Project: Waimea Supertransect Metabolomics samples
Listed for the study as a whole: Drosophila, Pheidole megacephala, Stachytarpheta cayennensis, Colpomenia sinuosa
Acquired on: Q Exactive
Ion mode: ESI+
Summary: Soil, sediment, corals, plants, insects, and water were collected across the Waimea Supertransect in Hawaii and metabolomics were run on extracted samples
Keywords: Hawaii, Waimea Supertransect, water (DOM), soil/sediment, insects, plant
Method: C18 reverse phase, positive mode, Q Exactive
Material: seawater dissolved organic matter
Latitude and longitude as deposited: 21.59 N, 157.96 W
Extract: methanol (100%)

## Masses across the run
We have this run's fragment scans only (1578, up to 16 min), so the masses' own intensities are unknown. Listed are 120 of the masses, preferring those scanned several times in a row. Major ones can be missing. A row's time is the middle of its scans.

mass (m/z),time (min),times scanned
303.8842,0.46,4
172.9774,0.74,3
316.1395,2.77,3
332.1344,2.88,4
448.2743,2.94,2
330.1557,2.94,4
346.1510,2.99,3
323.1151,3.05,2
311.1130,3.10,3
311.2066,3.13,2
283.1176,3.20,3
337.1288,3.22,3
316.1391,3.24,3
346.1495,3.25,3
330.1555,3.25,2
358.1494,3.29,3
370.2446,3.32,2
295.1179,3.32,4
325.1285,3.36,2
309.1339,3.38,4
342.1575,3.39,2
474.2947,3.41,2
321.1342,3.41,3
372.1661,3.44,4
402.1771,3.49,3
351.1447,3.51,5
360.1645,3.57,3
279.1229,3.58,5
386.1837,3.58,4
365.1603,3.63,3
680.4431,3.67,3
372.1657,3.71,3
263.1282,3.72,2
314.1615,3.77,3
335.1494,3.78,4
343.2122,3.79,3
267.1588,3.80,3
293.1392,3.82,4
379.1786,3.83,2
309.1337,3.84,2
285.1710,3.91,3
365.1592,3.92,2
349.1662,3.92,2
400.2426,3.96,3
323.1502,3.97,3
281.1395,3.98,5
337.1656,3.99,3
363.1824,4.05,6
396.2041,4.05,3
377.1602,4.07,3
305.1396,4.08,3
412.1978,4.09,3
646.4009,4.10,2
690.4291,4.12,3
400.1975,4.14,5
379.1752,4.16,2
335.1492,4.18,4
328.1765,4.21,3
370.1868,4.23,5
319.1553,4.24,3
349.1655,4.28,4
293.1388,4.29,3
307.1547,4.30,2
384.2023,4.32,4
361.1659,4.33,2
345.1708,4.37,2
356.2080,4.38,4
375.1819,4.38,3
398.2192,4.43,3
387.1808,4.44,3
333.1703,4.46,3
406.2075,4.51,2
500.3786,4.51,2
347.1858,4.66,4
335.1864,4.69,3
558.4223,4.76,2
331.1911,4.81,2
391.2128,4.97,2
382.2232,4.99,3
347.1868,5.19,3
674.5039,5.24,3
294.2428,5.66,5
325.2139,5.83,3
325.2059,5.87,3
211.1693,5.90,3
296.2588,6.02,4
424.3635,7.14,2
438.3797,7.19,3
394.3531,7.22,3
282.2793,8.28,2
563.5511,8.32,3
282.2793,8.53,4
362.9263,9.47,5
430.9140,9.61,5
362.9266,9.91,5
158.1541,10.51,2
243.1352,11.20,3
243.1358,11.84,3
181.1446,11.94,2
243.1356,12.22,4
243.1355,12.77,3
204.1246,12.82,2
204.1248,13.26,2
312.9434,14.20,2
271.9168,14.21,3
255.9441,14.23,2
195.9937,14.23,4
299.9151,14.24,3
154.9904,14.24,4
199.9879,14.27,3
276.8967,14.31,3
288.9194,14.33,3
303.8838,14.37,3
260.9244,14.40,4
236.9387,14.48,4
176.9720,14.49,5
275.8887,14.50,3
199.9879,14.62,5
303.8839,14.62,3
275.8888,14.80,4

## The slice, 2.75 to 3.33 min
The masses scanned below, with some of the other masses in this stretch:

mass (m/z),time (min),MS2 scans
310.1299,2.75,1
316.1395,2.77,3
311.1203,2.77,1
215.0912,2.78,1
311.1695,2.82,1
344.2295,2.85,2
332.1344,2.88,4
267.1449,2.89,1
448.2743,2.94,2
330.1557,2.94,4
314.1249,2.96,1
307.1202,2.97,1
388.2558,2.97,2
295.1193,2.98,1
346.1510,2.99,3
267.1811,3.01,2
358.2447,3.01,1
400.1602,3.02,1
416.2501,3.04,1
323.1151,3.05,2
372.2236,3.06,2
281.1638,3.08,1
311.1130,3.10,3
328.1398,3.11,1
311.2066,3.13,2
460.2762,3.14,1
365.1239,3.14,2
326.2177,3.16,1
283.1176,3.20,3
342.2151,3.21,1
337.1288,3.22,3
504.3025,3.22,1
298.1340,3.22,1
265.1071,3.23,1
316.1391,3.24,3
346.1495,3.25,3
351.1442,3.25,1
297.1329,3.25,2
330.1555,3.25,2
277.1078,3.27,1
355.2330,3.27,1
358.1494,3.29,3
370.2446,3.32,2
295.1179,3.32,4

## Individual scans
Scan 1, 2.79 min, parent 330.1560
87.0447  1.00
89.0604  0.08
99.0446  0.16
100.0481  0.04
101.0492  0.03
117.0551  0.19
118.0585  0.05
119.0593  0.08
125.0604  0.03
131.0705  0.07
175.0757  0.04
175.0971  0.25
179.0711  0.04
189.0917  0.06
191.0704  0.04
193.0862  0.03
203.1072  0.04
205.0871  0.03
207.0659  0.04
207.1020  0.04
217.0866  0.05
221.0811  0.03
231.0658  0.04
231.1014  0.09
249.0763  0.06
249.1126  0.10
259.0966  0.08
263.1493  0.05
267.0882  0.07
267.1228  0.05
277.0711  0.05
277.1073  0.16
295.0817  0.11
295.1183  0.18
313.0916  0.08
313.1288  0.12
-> Ion C15H24NO7+, likely [M+NH4]+ of C15H20O7; structure open. This scan alone may not settle the call.
Peak formulas, by exact mass:
- 87.0447 = C4H7O2+
- 89.0604 = C4H9O2+
- 99.0446 = C5H7O2+
- 117.0551 = C5H9O3+
- 131.0705 = C6H11O3+
- 175.0757 = C11H11O2+
- 175.0971 = C8H15O4+
- 179.0711 = C10H11O3+
- 189.0917 = C12H13O2+
- 207.1020 = C12H15O3+
- 217.0866 = C13H13O3+
- 231.0658 = C13H11O4+
- 231.1014 = C14H15O3+
- 249.0763 = C13H13O5+
- 249.1126 = C14H17O4+
- 259.0966 = C15H15O4+
- 263.1493 = C12H23O6+ (loss of C3HNO)
- 267.0882 = C13H15O6+
- 267.1228 = C14H19O5+ (loss of CH5NO2)
- 277.1073 = C15H17O5+ (loss of 2 H2O + NH3)
- 295.1183 = C15H19O6+ (loss of H2O + NH3)
- 313.1288 = C15H21O7+ (loss of NH3)

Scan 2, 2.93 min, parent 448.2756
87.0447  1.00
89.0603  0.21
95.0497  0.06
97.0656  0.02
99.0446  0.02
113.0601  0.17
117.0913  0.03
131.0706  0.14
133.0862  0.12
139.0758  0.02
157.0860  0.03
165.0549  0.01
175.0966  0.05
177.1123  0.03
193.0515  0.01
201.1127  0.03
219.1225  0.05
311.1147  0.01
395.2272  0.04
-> Tentative composition C18H42NO11+.
Peak formulas, by exact mass:
- 87.0447 = C4H7O2+
- 89.0603 = C4H9O2+
- 95.0497 = C6H7O+
- 113.0601 = C6H9O2+
- 131.0706 = C6H11O3+
- 133.0862 = C6H13O3+
- 175.0966 = C8H15O4+
- 219.1225 = C10H19O5+

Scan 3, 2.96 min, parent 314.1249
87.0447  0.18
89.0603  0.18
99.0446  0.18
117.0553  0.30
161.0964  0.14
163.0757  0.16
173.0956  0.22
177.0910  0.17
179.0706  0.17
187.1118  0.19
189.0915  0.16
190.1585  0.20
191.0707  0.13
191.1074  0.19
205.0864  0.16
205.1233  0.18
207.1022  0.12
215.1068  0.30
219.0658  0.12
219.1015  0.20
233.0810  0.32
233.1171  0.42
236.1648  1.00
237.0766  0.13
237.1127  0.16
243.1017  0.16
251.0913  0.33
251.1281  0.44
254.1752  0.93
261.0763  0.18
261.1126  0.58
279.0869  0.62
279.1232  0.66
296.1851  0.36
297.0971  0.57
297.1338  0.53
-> Composition C14H20NO7+; not identified further. This scan alone may not settle the call.
Peak formulas, by exact mass:
- 87.0447 = C4H7O2+
- 89.0603 = C4H9O2+
- 99.0446 = C5H7O2+
- 117.0553 = C5H9O3+
- 161.0964 = C11H13O+
- 163.0757 = C10H11O2+
- 177.0910 = C11H13O2+
- 179.0706 = C10H11O3+
- 187.1118 = C13H15O+
- 189.0915 = C12H13O2+
- 191.0707 = C11H11O3+
- 191.1074 = C12H15O2+
- 205.0864 = C12H13O3+
- 205.1233 = C13H17O2+
- 207.1022 = C12H15O3+
- 219.0658 = C12H11O4+
- 219.1015 = C13H15O3+ (loss of CH5NO4)
- 233.0810 = C13H13O4+
- 237.0766 = C12H13O5+ (loss of C2H7NO2)
- 237.1127 = C13H17O4+ (loss of CH3NO3)
- 251.0913 = C13H15O5+ (loss of CH5NO2)
- 261.0763 = C14H13O5+ (loss of 2 H2O + NH3)
- 279.0869 = C14H15O6+ (loss of H2O + NH3)
- 297.0971 = C14H17O7+ (loss of NH3)

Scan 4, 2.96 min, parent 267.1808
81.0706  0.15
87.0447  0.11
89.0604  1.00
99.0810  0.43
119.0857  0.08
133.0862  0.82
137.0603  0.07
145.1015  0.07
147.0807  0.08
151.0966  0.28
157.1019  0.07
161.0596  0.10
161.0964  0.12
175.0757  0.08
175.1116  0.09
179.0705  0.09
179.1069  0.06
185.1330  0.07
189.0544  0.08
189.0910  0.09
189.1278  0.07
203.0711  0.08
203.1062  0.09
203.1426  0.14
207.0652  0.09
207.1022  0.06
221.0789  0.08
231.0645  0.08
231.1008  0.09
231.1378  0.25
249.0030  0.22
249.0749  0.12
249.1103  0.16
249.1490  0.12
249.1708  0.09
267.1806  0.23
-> Ion C12H27O6+, likely [M+H]+ of C12H26O6; structure open.
Peak formulas, by exact mass:
- 81.0706 = C6H9+
- 87.0447 = C4H7O2+
- 89.0604 = C4H9O2+
- 99.0810 = C6H11O+
- 119.0857 = C9H11+
- 133.0862 = C6H13O3+
- 137.0603 = C8H9O2+
- 145.1015 = C11H13+
- 151.0966 = C6H15O4+
- 179.1069 = C11H15O2+
- 249.1708 = C12H25O5+ (loss of H2O)
- 267.1806 = C12H27O6+ (precursor)

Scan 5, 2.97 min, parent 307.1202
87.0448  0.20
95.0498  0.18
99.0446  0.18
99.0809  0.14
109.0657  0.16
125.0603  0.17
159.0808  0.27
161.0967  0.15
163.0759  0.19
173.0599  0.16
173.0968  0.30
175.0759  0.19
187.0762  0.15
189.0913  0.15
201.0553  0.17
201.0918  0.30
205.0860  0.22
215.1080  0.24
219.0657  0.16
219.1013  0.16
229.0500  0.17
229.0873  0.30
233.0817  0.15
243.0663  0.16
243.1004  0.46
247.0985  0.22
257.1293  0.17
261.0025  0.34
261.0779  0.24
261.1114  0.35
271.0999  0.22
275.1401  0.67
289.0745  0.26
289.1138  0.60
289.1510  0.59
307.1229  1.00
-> Losses from the precursor: 2 H2O to 271.0999, C2H6O to 261.0779, C2H4O2 to 247.0985. Fragments with one fitting formula: 109.0657 C7H9O+, 95.0498 C6H7O+, 87.0448 C4H7O2+.

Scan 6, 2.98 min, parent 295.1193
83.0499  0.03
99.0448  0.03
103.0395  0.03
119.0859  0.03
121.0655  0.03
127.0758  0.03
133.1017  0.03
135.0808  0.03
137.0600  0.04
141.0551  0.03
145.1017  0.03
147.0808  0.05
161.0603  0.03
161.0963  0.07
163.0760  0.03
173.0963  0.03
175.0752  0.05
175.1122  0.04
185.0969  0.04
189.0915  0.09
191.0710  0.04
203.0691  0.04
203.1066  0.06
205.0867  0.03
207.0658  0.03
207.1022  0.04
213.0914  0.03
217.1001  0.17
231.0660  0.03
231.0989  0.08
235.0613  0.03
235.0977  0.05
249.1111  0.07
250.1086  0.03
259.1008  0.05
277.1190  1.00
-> Composition C15H19O6+; not identified further. This scan alone may not settle the call. Some main peaks are unassigned, so the spectrum may be mixed.

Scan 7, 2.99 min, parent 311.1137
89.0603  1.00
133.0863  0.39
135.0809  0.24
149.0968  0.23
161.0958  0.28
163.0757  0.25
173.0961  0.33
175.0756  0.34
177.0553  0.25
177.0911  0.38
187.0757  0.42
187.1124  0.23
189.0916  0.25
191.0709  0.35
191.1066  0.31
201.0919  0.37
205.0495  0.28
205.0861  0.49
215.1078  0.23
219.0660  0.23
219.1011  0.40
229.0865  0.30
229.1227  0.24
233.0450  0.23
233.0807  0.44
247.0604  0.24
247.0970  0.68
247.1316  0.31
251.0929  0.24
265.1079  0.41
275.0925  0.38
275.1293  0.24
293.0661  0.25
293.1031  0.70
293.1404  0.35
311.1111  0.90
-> Losses from the precursor: H2O to 293.1031, 2 H2O to 275.0925, CH2O2 to 265.1079, CH2O2 + H2O to 247.0970. Candidate ion formulas, none certain: C15H19O7+ 0.76. Top candidate: [M+H]+ of C15H18O7. If C15H19O7+: peaks explained: 293.1031 C15H17O6+, 275.0925 C15H15O5+, 265.1079 C14H17O5+, 251.0929 C13H15O5+, 247.0970 C14H15O4+, 247.0604 C13H11O5+, 233.0807 C13H13O4+, 233.0450 C12H9O5+, 229.0865 C14H13O3+, 219.1011 C13H15O3+, 219.0660 C12H11O4+, 215.1078 C14H15O2+, 205.0861 C12H13O3+, 205.0495 C11H9O4+, 201.0919 C13H13O2+, 191.1066 C12H15O2+, 191.0709 C11H11O3+, 189.0916 C12H13O2+, 187.1124 C13H15O+, 187.0757 C12H11O2+, 177.0911 C11H13O2+, 177.0553 C10H9O3+, 175.0756 C11H11O2+, 173.0961 C12H13O+, 163.0757 C10H11O2+, 161.0958 C11H13O+, 149.0968 C10H13O+, 135.0809 C9H11O+, 133.0863 C6H13O3+, 89.0603 C4H9O2+. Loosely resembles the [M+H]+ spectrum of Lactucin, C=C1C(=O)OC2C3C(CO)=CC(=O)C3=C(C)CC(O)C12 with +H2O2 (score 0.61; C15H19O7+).

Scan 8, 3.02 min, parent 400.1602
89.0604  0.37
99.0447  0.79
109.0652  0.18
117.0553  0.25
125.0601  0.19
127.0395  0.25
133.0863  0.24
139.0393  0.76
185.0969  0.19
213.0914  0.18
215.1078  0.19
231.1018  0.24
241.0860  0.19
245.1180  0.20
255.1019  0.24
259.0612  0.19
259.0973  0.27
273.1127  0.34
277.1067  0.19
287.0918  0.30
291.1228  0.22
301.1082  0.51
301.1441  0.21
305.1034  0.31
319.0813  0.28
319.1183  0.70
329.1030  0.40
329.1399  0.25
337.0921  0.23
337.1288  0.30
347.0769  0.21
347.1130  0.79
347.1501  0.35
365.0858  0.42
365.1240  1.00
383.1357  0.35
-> Ion C18H26NO9+, likely [M+NH4]+ of C18H22O9; structure open. This scan alone may not settle the call.
Peak formulas, by exact mass:
- 89.0604 = C4H9O2+
- 99.0447 = C5H7O2+
- 109.0652 = C7H9O+
- 117.0553 = C5H9O3+
- 125.0601 = C7H9O2+
- 127.0395 = C6H7O3+
- 133.0863 = C6H13O3+
- 139.0393 = C7H7O3+
- 185.0969 = C13H13O+
- 213.0914 = C14H13O2+
- 215.1078 = C14H15O2+
- 231.1018 = C14H15O3+
- 241.0860 = C15H13O3+
- 245.1180 = C15H17O3+
- 255.1019 = C16H15O3+
- 259.0973 = C15H15O4+
- 273.1127 = C16H17O4+
- 277.1067 = C15H17O5+
- 287.0918 = C16H15O5+
- 291.1228 = C16H19O5+
- 301.1082 = C17H17O5+
- 305.1034 = C16H17O6+
- 319.0813 = C16H15O7+
- 319.1183 = C17H19O6+
- 329.1030 = C18H17O6+
- 337.0921 = C16H17O8+
- 337.1288 = C17H21O7+ (loss of CH5NO2)
- 347.1130 = C18H19O7+ (loss of 2 H2O + NH3)
- 365.1240 = C18H21O8+ (loss of H2O + NH3)
- 383.1357 = C18H23O9+ (loss of NH3)

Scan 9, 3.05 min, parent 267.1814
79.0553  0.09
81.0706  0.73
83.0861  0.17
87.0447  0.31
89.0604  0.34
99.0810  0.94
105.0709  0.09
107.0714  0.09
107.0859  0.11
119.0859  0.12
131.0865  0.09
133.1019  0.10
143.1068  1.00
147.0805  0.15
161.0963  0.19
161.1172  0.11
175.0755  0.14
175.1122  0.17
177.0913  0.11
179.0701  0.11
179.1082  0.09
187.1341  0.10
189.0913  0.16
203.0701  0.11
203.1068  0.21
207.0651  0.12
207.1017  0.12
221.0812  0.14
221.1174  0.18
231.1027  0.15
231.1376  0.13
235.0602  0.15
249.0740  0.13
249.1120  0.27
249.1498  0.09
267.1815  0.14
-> Ion C12H27O6+, likely [M+H]+ of C12H26O6; structure open. This scan alone may not settle the call.
Peak formulas, by exact mass:
- 79.0553 = C6H7+
- 81.0706 = C6H9+
- 83.0861 = C6H11+
- 87.0447 = C4H7O2+
- 89.0604 = C4H9O2+
- 99.0810 = C6H11O+
- 105.0709 = C8H9+
- 107.0714 = C4H11O3+
- 107.0859 = C8H11+
- 119.0859 = C9H11+
- 131.0865 = C10H11+
- 133.1019 = C10H13+
- 143.1068 = C8H15O2+
- 161.1172 = C8H17O3+
- 179.1082 = C11H15O2+
- 187.1341 = C10H19O3+
- 267.1815 = C12H27O6+ (precursor)

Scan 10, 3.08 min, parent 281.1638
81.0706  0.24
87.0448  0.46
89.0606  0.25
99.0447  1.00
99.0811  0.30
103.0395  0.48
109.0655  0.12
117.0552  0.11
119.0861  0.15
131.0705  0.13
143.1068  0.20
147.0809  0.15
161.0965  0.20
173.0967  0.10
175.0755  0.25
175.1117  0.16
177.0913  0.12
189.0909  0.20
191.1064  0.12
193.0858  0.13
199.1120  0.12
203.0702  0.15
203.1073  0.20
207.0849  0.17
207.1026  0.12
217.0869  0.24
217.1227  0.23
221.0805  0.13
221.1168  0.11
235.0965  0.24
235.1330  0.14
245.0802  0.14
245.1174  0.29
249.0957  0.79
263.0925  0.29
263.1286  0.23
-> Fragments with one fitting formula: 119.0861 C9H11+, 117.0552 C5H9O3+, 109.0655 C7H9O+, 103.0395 C4H7O3+, 89.0606 C4H9O2+, 87.0448 C4H7O2+, 81.0706 C6H9+. Possible markers: 89.0606 (polyethylene glycol unit).

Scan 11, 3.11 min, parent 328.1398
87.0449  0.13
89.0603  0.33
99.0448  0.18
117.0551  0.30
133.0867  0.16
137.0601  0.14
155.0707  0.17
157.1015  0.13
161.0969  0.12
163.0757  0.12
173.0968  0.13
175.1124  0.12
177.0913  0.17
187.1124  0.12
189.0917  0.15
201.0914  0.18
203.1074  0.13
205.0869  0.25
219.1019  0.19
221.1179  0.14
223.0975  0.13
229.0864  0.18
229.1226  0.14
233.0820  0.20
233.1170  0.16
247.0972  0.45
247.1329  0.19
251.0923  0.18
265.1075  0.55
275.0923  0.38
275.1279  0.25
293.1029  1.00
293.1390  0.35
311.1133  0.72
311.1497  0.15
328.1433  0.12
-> Ion C15H22NO7+, likely [M+NH4]+ of C15H18O7; structure open.
Peak formulas, by exact mass:
- 87.0449 = C4H7O2+
- 89.0603 = C4H9O2+
- 99.0448 = C5H7O2+
- 117.0551 = C5H9O3+
- 133.0867 = C6H13O3+
- 137.0601 = C8H9O2+
- 155.0707 = C8H11O3+
- 157.1015 = C12H13+
- 161.0969 = C11H13O+
- 163.0757 = C10H11O2+
- 173.0968 = C12H13O+
- 175.1124 = C12H15O+
- 177.0913 = C11H13O2+
- 187.1124 = C13H15O+
- 189.0917 = C12H13O2+
- 201.0914 = C13H13O2+
- 203.1074 = C13H15O2+
- 205.0869 = C12H13O3+
- 219.1019 = C13H15O3+
- 221.1179 = C13H17O3+
- 223.0975 = C12H15O4+
- 229.0864 = C14H13O3+
- 233.0820 = C13H13O4+
- 233.1170 = C14H17O3+ (loss of CH5NO4)
- 247.0972 = C14H15O4+
- 251.0923 = C13H15O5+ (loss of C2H7NO2)
- 265.1075 = C14H17O5+ (loss of CH5NO2)
- 275.0923 = C15H15O5+ (loss of 2 H2O + NH3)
- 293.1029 = C15H17O6+ (loss of H2O + NH3)
- 311.1133 = C15H19O7+ (loss of NH3)
- 328.1433 = C15H22NO7+ (precursor)

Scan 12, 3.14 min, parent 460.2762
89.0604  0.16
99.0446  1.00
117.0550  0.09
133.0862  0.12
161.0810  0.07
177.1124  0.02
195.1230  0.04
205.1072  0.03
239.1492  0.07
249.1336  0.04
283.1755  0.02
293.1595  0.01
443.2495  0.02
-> Ion C19H42NO11+, likely [M+NH4]+ of C19H38O11; structure open.
Possible structures for C19H38O11 [M+NH4]+ (probability):
- O=C(O)CCOCCOCCOCCOCCOCCOCCOCCOCCO 0.20
- O=C(CCOCCOCCOCCOCCO)OCCOCCOCCOCCO (in silico) 0.15
- none of these 0.65
Peak formulas, by exact mass:
- 89.0604 = C4H9O2+
- 99.0446 = C5H7O2+
- 117.0550 = C5H9O3+
- 133.0862 = C6H13O3+
- 161.0810 = C7H13O4+
- 195.1230 = C8H19O5+
- 239.1492 = C10H23O6+
- 249.1336 = C11H21O6+

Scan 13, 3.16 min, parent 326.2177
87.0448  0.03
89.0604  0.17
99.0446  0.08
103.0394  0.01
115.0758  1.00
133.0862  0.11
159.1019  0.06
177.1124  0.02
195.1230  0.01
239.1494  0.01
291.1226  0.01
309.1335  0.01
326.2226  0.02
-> Ion C14H32NO7+, likely [M+NH4]+ of C14H28O7; structure open.
Possible structures for C14H28O7 [M+NH4]+ (probability):
- CC(=O)CCOCCOCCOCCOCCOCCO 0.41
- C=COCCOCCOCCOCCOCCOCCO 0.26
- CCCC(=O)OCCOCCOCCOCCOCCO 0.03
- none of these 0.30
Peak formulas, by exact mass:
- 89.0604 = C4H9O2+
- 99.0446 = C5H7O2+
- 115.0758 = C6H11O2+
- 133.0862 = C6H13O3+
- 159.1019 = C8H15O3+
- 326.2226 = C14H32NO7+ (precursor)

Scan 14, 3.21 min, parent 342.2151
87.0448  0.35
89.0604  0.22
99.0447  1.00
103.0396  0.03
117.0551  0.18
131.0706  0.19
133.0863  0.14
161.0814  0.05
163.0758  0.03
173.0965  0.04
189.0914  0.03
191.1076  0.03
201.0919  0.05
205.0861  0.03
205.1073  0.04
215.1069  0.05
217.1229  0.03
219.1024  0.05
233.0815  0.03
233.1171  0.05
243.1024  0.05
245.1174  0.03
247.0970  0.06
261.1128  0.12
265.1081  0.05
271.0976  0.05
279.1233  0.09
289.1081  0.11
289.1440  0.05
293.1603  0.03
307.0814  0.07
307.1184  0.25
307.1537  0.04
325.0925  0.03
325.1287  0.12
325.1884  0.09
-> Ion C14H32NO8+, likely [M+NH4]+ of C14H28O8; structure open.
Possible structures for C14H28O8 [M+NH4]+ (probability):
- COC(=O)CCOCCOCCOCCOCCOCCO 0.23
- none of these 0.77
Peak formulas, by exact mass:
- 87.0448 = C4H7O2+
- 89.0604 = C4H9O2+
- 99.0447 = C5H7O2+
- 117.0551 = C5H9O3+
- 131.0706 = C6H11O3+
- 133.0863 = C6H13O3+
- 161.0814 = C7H13O4+
- 325.1884 = C14H29O8+ (loss of NH3)

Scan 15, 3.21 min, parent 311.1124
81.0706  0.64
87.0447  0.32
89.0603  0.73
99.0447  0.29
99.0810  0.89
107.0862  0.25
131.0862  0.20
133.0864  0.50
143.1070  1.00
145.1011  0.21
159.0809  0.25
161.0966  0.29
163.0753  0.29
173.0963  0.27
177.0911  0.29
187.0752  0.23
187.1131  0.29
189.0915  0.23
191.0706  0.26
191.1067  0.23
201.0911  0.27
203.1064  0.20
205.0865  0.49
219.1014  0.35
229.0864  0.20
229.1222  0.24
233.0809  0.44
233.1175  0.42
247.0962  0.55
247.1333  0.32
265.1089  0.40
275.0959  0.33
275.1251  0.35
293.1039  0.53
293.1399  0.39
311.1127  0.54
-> Appears at about the same time as scan 11, and together they fit one molecule, C15H18O7, as [M+NH4]+ there and [M+H]+ here. So this ion is probably C15H19O7+.
Peak formulas, by exact mass:
- 81.0706 = C6H9+
- 87.0447 = C4H7O2+
- 89.0603 = C4H9O2+
- 99.0447 = C5H7O2+
- 99.0810 = C6H11O+
- 107.0862 = C8H11+
- 131.0862 = C10H11+
- 133.0864 = C6H13O3+
- 143.1070 = C8H15O2+
- 145.1011 = C11H13+
- 159.0809 = C11H11O+
- 161.0966 = C11H13O+
- 163.0753 = C10H11O2+
- 173.0963 = C12H13O+
- 177.0911 = C11H13O2+
- 187.0752 = C12H11O2+
- 187.1131 = C13H15O+
- 189.0915 = C12H13O2+
- 191.0706 = C11H11O3+
- 191.1067 = C12H15O2+
- 201.0911 = C13H13O2+
- 203.1064 = C13H15O2+
- 205.0865 = C12H13O3+
- 219.1014 = C13H15O3+ (loss of C2H4O4)
- 229.0864 = C14H13O3+
- 233.0809 = C13H13O4+ (loss of C2H6O3)
- 233.1175 = C14H17O3+ (loss of CH2O4)
- 247.0962 = C14H15O4+ (loss of CH2O2 + H2O)
- 265.1089 = C14H17O5+ (loss of CH2O2)
- 293.1039 = C15H17O6+ (loss of H2O)
- 311.1127 = C15H19O7+ (precursor)

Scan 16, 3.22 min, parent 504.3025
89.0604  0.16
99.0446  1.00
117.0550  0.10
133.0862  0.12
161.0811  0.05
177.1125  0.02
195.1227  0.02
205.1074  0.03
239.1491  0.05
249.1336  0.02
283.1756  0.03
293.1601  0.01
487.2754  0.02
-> Ion C21H46NO12+, likely [M+NH4]+ of C21H42O12; structure open.
Possible structures for C21H42O12 [M+NH4]+ (probability):
- O=C(O)CCOCCOCCOCCOCCOCCOCCOCCOCCOCCO 0.26
- O=C(CCOCCOCCOCCOCCOCCOCCOCCOCCO)OCCO (in silico) 0.07
- none of these 0.67
Peak formulas, by exact mass:
- 89.0604 = C4H9O2+
- 99.0446 = C5H7O2+
- 117.0550 = C5H9O3+
- 133.0862 = C6H13O3+
- 161.0811 = C7H13O4+
- 239.1491 = C10H23O6+

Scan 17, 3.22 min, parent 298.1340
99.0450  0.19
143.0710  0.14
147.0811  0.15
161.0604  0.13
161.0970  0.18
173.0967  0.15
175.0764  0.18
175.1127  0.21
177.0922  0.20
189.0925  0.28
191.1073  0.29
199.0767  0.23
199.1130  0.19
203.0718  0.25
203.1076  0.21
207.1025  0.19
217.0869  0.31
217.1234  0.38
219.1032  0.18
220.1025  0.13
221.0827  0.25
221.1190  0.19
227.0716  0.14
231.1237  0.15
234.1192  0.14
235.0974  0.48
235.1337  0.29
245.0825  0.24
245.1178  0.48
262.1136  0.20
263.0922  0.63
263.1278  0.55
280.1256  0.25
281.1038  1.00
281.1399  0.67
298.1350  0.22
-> Losses from the precursor: H2O to 280.1256, 2 H2O to 262.1136, CH2O2 + H2O to 234.1192. Fragments with one fitting formula: 99.0450 C5H7O2+.

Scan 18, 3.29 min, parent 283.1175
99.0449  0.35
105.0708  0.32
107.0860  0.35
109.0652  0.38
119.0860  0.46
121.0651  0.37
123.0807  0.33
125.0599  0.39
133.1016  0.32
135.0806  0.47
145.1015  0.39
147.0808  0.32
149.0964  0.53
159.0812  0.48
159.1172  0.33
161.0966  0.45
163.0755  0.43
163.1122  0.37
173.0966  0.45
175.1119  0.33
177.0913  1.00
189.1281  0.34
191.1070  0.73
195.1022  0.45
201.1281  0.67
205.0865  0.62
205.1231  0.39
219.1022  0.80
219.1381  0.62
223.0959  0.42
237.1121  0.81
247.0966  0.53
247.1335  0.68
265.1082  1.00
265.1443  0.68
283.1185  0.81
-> Composition C14H19O6+; not identified further.
Peak formulas, by exact mass:
- 99.0449 = C5H7O2+
- 105.0708 = C8H9+
- 107.0860 = C8H11+
- 109.0652 = C7H9O+
- 119.0860 = C9H11+
- 121.0651 = C8H9O+
- 123.0807 = C8H11O+
- 125.0599 = C7H9O2+
- 133.1016 = C10H13+
- 135.0806 = C9H11O+
- 145.1015 = C11H13+
- 147.0808 = C10H11O+
- 149.0964 = C10H13O+
- 159.0812 = C11H11O+
- 159.1172 = C12H15+
- 161.0966 = C11H13O+
- 163.0755 = C10H11O2+
- 163.1122 = C11H15O+
- 173.0966 = C12H13O+
- 175.1119 = C12H15O+
- 177.0913 = C11H13O2+
- 191.1070 = C12H15O2+ (loss of C2H4O4)
- 195.1022 = C11H15O3+ (loss of C3H4O3)
- 205.0865 = C12H13O3+ (loss of C2H6O3)
- 205.1231 = C13H17O2+ (loss of CH2O4)
- 219.1022 = C13H15O3+ (loss of CH2O2 + H2O)
- 237.1121 = C13H17O4+ (loss of CH2O2)
- 247.0966 = C14H15O4+ (loss of 2 H2O)
- 265.1082 = C14H17O5+ (loss of H2O)
- 283.1185 = C14H19O6+ (precursor)

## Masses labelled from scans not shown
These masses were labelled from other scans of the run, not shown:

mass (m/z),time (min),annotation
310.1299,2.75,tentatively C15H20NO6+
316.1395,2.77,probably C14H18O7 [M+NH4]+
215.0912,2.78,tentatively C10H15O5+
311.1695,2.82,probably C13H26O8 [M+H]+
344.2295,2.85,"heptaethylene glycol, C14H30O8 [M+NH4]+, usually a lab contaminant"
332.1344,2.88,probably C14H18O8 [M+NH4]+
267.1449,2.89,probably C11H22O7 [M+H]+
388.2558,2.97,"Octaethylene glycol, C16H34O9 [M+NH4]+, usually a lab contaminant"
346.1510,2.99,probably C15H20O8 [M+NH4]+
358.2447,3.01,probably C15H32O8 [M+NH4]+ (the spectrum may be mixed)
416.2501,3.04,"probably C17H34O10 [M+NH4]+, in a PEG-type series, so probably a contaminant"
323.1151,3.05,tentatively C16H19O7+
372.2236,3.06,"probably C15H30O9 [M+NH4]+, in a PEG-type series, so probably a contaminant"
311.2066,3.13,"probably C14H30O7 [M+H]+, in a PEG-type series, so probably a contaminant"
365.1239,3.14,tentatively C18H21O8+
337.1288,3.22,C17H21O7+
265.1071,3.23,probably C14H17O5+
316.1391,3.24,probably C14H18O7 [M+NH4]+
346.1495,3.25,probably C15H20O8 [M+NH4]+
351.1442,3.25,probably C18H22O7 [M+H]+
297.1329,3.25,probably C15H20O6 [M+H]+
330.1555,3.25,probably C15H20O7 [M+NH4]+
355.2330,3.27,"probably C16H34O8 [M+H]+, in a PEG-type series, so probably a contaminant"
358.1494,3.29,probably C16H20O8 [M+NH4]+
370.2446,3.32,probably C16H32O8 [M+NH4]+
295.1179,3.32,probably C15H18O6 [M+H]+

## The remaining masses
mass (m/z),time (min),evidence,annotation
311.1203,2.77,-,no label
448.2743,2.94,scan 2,tentatively C18H42NO11+
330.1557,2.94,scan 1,probably C15H20O7 [M+NH4]+
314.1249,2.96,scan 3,probably C14H20NO7+
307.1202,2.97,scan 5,no label
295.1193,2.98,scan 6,probably C15H19O6+ (the spectrum may be mixed)
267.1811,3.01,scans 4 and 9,"probably C12H26O6 [M+H]+, in a PEG-type series, so probably a contaminant"
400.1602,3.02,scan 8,probably C18H22O9 [M+NH4]+
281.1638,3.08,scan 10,no label
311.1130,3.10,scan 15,probably C15H18O7 [M+H]+
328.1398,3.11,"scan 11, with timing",probably [M+NH4]+ of the molecule that gives 311.1130 (C15H18O7)
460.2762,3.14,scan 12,"probably C19H38O11 [M+NH4]+, in a PEG-type series, so probably a contaminant"
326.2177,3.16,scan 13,probably C14H28O7 [M+NH4]+
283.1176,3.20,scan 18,C14H19O6+
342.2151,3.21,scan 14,"probably C14H28O8 [M+NH4]+, in a PEG-type series, so probably a contaminant"
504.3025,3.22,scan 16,"probably C21H42O12 [M+NH4]+, in a PEG-type series, so probably a contaminant"
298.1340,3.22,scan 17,no label
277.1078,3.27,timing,probably [M+H-H2O]+ of the molecule that gives 295.1179 (C15H18O6)

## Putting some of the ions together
- At 3.10 min, 2 masses probably come from one molecule, C15H18O7: 311.1130 [M+H]+ and 328.1398 [M+NH4]+.
- At 3.32 min, 2 masses probably come from one molecule, C15H18O6: 295.1179 [M+H]+ and 277.1078 [M+H-H2O]+.